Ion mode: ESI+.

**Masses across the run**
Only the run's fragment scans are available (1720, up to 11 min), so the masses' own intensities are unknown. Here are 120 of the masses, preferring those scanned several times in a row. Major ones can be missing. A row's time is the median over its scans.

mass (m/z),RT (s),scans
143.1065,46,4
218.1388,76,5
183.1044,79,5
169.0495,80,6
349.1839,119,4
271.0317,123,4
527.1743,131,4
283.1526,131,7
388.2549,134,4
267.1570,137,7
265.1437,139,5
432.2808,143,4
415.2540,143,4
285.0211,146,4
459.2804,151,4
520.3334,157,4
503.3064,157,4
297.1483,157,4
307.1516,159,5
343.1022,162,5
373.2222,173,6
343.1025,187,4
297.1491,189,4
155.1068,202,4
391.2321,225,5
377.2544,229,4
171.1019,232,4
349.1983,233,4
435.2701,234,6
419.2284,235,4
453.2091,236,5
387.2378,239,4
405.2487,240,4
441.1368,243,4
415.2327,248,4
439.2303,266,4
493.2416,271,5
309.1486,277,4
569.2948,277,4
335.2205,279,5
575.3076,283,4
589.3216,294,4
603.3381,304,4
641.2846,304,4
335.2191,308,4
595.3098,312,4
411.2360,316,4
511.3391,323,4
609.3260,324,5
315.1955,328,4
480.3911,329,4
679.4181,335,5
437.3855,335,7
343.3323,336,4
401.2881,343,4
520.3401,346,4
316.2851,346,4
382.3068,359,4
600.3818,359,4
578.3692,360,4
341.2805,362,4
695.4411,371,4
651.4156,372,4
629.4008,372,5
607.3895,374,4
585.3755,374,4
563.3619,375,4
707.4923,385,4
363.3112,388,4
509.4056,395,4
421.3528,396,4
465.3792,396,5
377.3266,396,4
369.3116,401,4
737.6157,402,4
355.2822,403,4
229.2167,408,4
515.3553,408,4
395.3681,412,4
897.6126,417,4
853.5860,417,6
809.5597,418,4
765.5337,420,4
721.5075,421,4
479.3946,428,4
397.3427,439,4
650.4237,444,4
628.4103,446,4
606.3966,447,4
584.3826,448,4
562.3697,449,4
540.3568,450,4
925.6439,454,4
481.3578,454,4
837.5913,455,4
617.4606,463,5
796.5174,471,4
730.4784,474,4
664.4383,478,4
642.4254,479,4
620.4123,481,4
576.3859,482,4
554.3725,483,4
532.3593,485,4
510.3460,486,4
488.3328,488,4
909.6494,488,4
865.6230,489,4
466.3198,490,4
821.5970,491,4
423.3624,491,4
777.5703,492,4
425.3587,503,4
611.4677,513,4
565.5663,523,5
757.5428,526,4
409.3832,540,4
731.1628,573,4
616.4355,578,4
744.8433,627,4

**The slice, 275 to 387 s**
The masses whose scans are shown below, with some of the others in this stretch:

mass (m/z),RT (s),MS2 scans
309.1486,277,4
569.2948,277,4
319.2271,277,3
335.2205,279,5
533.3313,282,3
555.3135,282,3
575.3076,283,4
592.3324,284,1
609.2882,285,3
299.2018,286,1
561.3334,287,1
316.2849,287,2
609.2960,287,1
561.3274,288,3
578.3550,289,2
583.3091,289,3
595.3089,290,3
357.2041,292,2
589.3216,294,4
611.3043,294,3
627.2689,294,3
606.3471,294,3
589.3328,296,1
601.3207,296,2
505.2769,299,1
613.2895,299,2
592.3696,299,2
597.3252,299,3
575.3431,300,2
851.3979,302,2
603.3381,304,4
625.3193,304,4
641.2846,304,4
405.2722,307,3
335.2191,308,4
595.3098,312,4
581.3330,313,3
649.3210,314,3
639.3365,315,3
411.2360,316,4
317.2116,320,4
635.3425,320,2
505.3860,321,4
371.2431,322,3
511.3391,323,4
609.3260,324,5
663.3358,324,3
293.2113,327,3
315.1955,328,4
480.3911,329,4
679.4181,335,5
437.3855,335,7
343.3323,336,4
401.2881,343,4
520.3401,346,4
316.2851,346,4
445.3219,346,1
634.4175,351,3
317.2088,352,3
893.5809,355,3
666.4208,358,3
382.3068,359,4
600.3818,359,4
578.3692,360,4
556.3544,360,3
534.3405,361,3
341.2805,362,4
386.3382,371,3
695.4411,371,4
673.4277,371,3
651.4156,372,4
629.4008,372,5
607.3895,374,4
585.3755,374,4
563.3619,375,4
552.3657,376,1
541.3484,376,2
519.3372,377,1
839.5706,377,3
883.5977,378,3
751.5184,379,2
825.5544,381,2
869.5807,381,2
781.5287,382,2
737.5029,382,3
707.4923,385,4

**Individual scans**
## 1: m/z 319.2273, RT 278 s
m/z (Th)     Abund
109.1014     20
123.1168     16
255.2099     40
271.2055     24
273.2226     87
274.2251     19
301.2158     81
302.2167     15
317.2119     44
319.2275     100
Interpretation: Composition C20H31O3+; not identified further. (p = 1.00).
Annotated peaks: 319.2275 = C20H31O3+ (precursor); 301.2158 = C20H29O2+ (loss of H2O); 273.2226 = C19H29O+ (loss of CH2O2); 271.2055 = C19H27O+ (loss of CH4O2); 255.2099 = C19H27+ (loss of CH2O2 + H2O); 123.1168 = C9H15+ (loss of C11H16O3); 109.1014 = C8H13+

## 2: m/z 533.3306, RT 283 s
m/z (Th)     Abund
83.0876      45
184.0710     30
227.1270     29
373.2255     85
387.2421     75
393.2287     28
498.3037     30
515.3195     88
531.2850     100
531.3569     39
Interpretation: Tentative composition C27H49O10+. A better scan would help confirm this. Some main peaks are unassigned, so the spectrum may be mixed.

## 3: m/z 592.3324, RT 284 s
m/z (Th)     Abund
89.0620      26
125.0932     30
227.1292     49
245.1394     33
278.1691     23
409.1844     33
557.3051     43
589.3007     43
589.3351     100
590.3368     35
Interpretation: Tentative composition C28H50NO12+. A better scan would help confirm this.

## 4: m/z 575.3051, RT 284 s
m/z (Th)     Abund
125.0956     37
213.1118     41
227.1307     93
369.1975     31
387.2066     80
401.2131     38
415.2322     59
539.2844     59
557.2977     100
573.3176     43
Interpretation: Tentative composition C28H47O12+. A better scan would help confirm this.

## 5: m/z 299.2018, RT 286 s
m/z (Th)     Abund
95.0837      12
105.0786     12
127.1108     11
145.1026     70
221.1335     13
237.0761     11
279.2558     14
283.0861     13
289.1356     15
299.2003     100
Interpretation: Composition C20H27O2+; not identified further. A better scan would help confirm this.

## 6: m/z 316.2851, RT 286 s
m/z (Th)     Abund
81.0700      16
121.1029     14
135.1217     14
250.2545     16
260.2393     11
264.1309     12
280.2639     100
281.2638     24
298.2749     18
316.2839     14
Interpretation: Composition C18H38NO3+; not identified further. (p = 0.92).
Annotated peaks: 316.2839 = C18H38NO3+ (precursor); 298.2749 = C18H36NO2+ (loss of H2O); 280.2639 = C18H34NO+ (loss of 2 H2O); 81.0700 = C6H9+

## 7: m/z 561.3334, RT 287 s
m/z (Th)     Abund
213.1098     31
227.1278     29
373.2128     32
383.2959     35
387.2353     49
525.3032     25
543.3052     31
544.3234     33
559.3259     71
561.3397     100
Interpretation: No confident match or formula.

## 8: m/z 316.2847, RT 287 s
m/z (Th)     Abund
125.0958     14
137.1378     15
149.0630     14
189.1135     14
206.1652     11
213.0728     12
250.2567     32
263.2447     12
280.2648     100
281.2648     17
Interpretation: Composition C18H38NO3+; not identified further.

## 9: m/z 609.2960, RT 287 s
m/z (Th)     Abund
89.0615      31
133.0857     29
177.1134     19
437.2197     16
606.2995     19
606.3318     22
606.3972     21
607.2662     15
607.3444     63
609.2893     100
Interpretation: Not annotated.

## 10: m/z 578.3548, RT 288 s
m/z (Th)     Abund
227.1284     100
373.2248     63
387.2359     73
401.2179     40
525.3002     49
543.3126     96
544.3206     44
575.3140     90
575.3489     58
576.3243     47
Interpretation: Composition C28H52NO11+; not identified further. A better scan would help confirm this.

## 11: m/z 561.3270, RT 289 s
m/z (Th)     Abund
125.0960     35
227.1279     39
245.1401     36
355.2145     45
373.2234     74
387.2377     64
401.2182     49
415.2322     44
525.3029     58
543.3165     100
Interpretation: Tentative composition C28H49O11+.
Annotated peaks: 543.3165 = C28H47O10+ (loss of H2O); 415.2322 = C21H35O8+ (loss of C7H14O3); 401.2182 = C20H33O8+ (loss of C8H16O3); 387.2377 = C20H35O7+ (loss of C8H14O4); 373.2234 = C19H33O7+ (loss of C9H16O4); 227.1279 = C12H19O4+; 125.0960 = C8H13O+

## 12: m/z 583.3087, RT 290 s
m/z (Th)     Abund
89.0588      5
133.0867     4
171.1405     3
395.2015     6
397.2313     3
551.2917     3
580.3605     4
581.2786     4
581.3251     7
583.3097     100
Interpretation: Tentative composition C28H48NaO11+. Another ion of the same compound would help confirm this.

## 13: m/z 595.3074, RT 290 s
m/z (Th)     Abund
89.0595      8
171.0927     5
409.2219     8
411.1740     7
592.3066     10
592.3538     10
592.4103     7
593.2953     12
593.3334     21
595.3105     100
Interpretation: Tentative composition C29H48NaO11+. Another ion of the same compound would help confirm this.

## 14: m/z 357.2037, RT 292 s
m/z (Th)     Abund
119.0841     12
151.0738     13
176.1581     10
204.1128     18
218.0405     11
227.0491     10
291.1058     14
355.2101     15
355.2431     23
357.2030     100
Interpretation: Tentative composition C20H30NaO4+. A better scan would help confirm this.

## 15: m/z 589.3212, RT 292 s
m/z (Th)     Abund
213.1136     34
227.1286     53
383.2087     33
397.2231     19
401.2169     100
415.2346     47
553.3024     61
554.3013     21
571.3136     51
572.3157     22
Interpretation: Tentative composition C29H49O12+.
Annotated peaks: 571.3136 = C29H47O11+ (loss of H2O); 553.3024 = C29H45O10+ (loss of 2 H2O); 415.2346 = C21H35O8+ (loss of C8H14O4); 401.2169 = C20H33O8+ (loss of C9H16O4); 397.2231 = C21H33O7+ (loss of C8H16O5); 227.1286 = C12H19O4+

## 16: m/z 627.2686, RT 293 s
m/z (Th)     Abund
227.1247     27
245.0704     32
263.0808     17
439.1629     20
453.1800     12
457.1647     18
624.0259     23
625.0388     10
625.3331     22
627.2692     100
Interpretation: Tentative composition C36H39N2O8+. Another ion of the same compound would help confirm this. (p = 0.77).
Annotated peaks: 627.2692 = C36H39N2O8+ (precursor); 457.1647 = C28H25O6+ (loss of C8H14N2O2); 453.1800 = C28H25N2O4+ (loss of C8H14O4); 439.1629 = C24H25NO7+•; 263.0808 = C16H11N2O2+; 245.0704 = C16H9N2O+; 227.1247 = C7H19N2O6+

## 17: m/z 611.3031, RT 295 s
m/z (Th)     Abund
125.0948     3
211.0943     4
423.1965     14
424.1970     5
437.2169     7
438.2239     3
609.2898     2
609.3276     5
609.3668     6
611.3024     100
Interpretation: Tentative composition C29H48NaO12+. A better scan would help confirm this.

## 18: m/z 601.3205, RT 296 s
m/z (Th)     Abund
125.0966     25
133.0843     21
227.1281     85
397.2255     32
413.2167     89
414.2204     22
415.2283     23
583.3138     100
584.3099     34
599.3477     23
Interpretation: Tentative composition C30H49O12+. A better scan would help confirm this. (p = 0.81).
Annotated peaks: 583.3138 = C30H47O11+ (loss of H2O); 413.2167 = C21H33O8+ (loss of C9H16O4); 227.1281 = C12H19O4+; 125.0966 = C8H13O+

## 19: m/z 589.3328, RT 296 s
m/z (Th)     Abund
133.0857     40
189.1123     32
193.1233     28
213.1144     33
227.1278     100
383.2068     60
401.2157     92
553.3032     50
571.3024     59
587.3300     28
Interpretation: Tentative composition C29H45N6O7+. This spectrum alone may not be enough to confirm it. (p = 0.58).
Annotated peaks: 571.3024 = C29H41N5O7+•; 401.2157 = C16H29N6O6+ (loss of C13H16O); 227.1278 = C12H19O4+; 213.1144 = C12H13N4+; 193.1233 = C12H17O2+; 189.1123 = C9H17O4+

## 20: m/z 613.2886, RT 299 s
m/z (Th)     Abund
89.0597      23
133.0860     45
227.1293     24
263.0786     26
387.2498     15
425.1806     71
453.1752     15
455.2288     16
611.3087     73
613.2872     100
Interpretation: Small ions: 133.0860 C6H13O3+, 89.0597 C4H9O2+.

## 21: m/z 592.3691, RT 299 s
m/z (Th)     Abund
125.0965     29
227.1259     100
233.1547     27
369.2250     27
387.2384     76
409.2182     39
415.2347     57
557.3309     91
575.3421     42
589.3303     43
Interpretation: Composition C29H54NO11+; not identified further. A better scan would help confirm this.

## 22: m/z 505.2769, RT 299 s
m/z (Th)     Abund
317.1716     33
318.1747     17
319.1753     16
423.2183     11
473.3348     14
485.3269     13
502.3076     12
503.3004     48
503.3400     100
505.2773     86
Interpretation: Tentative composition C28H41O8+. A better scan would help confirm this.

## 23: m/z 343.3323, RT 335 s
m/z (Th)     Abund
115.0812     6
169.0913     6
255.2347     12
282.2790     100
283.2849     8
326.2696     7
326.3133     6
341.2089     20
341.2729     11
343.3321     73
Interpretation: Composition C20H43N2O2+; not identified further. (p = 0.96).
Annotated peaks: 343.3321 = C20H43N2O2+ (precursor); 282.2790 = C18H36NO+ (loss of C2H7NO)

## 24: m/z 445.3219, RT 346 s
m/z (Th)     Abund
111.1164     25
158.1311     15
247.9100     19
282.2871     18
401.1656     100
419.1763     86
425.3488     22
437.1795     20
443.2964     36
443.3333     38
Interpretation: Small ions: 111.1164 C8H15+.

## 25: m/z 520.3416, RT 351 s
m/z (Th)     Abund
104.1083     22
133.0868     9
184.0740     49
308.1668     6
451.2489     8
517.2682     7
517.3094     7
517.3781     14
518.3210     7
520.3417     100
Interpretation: lysophosphatidylcholine; LPC 18:2; C26H50NO7P; [M+H]+.
Annotated peaks: 520.3417 = C26H51NO7P+ (precursor); 184.0740 = C5H15NO4P+

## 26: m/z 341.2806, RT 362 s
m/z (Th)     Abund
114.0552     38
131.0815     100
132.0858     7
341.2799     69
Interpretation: Ion C19H37N2O3+, likely [M+H]+ of C19H36N2O3; structure open. (p = 0.93).
Annotated peaks: 341.2799 = C19H37N2O3+ (precursor); 131.0815 = C5H11N2O2+; 114.0552 = C5H8NO2+
Chance of each structure for C19H36N2O3 [M+H]+: 0.16 CCCCCCCCCCCCCC(=O)NCCN1CCOC1=O (in silico); 0.84 not listed

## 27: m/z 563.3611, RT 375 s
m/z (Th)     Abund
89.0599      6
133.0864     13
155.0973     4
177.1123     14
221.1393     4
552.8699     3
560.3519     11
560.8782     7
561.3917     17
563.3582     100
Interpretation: Small ions: 133.0864 C6H13O3+, 89.0599 C4H9O2+.

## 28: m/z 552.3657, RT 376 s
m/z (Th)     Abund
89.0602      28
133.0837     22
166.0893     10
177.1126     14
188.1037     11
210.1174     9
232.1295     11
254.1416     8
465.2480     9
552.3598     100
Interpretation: Small ions: 89.0602 C4H9O2+.

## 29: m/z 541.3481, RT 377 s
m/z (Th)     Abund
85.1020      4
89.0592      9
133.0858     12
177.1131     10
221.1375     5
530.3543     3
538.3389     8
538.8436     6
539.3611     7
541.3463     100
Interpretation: Small ions: 89.0592 C4H9O2+, 85.1020 C6H13+.

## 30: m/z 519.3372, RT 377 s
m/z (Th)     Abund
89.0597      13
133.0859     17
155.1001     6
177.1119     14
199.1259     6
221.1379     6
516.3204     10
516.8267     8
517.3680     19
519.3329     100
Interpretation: Small ions: 133.0859 C6H13O3+, 89.0597 C4H9O2+.

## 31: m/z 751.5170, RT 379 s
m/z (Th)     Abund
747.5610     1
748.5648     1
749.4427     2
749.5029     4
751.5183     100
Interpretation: Tentative composition C43H77O6P2+. A better scan would help confirm this.

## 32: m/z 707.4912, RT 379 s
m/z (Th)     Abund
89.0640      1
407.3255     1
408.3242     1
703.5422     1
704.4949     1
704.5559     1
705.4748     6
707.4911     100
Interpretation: Tentative composition C46H69NaO2P+. A better scan would help confirm this.

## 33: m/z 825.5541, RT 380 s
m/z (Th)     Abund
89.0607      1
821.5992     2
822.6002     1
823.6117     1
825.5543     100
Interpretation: Tentative composition C40H82NaO15+. Another ion of the same compound would help confirm this.

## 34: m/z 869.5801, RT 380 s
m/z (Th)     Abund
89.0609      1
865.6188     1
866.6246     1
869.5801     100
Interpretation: Tentative composition C42H86NaO16+. Another ion of the same compound would help confirm this.

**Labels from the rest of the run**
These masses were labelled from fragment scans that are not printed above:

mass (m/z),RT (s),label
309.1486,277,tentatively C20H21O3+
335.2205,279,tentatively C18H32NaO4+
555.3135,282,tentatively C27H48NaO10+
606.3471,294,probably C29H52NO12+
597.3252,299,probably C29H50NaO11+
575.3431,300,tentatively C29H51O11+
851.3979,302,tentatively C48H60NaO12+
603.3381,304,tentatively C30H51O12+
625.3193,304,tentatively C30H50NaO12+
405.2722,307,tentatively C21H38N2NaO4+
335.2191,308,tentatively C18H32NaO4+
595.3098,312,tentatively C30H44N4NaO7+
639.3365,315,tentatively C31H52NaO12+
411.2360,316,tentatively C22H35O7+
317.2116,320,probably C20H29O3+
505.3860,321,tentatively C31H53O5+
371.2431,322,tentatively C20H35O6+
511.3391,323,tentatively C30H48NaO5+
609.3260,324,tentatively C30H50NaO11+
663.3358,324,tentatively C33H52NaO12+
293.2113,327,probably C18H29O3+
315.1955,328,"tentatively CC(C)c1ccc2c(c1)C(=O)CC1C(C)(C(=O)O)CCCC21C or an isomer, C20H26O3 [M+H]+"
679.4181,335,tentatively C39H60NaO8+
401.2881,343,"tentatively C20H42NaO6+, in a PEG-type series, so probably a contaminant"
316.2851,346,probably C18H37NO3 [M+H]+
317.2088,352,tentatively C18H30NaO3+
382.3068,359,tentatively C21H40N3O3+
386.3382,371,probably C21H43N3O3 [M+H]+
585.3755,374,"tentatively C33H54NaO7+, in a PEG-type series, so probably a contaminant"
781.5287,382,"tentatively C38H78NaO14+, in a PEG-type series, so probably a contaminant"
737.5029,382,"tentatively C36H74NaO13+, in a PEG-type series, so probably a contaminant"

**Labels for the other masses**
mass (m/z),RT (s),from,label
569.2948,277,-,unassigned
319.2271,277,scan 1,C20H31O3+
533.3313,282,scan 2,tentatively C27H49O10+ (the spectrum may be mixed)
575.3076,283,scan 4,tentatively C28H47O12+
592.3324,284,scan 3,tentatively C28H50NO12+
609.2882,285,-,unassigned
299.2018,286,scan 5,probably C20H27O2+
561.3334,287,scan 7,unassigned
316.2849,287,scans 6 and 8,C18H38NO3+
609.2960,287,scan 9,unassigned
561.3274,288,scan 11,tentatively C28H49O11+
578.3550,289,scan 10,probably C28H52NO11+
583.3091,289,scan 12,tentatively C28H48NaO11+
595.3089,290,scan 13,tentatively C29H48NaO11+
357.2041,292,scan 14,tentatively C20H30NaO4+
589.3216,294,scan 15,tentatively C29H49O12+
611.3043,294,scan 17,tentatively C29H48NaO12+
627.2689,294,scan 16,tentatively C36H39N2O8+
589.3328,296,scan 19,tentatively C29H45N6O7+
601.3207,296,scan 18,tentatively C30H49O12+
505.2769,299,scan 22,tentatively C28H41O8+
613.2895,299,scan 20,unassigned
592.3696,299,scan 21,probably C29H54NO11+
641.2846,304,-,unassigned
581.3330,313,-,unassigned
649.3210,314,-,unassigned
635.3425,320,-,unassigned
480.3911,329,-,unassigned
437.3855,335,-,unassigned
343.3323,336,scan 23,C20H43N2O2+
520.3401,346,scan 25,"LPC 18:2, C26H50NO7P [M+H]+"
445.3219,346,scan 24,unassigned
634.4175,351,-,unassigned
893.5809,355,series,"probably a PEG-type polymer or detergent, one of a series 44.026 Da apart in neutral mass"
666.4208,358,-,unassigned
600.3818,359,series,"probably a PEG-type polymer or detergent, one of a series 44.026 Da apart in neutral mass"
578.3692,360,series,"probably a PEG-type polymer or detergent, one of a series 44.026 Da apart in neutral mass"
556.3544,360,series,"probably a PEG-type polymer or detergent, one of a series 44.026 Da apart in neutral mass"
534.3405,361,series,"probably a PEG-type polymer or detergent, one of a series 44.026 Da apart in neutral mass"
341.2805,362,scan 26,probably C19H36N2O3 [M+H]+
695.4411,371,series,"probably a PEG-type polymer or detergent, one of a series 44.026 Da apart in neutral mass"
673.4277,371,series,"probably a PEG-type polymer or detergent, one of a series 44.026 Da apart in neutral mass"
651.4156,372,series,"probably a PEG-type polymer or detergent, one of a series 44.026 Da apart in neutral mass"
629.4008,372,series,"probably a PEG-type polymer or detergent, one of a series 44.026 Da apart in neutral mass"
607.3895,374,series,"probably a PEG-type polymer or detergent, one of a series 44.026 Da apart in neutral mass"
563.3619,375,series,"probably a PEG-type polymer or detergent, one of a series 44.026 Da apart in neutral mass"
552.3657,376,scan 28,unassigned
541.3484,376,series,"probably a PEG-type polymer or detergent, one of a series 44.026 Da apart in neutral mass"
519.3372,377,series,"probably a PEG-type polymer or detergent, one of a series 44.026 Da apart in neutral mass"
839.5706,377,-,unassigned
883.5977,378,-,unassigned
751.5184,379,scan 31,tentatively C43H77O6P2+
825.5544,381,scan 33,"tentatively C40H82NaO15+, in a PEG-type series, so probably a contaminant"
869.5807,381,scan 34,"tentatively C42H86NaO16+, in a PEG-type series, so probably a contaminant"
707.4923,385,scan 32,tentatively C46H69NaO2P+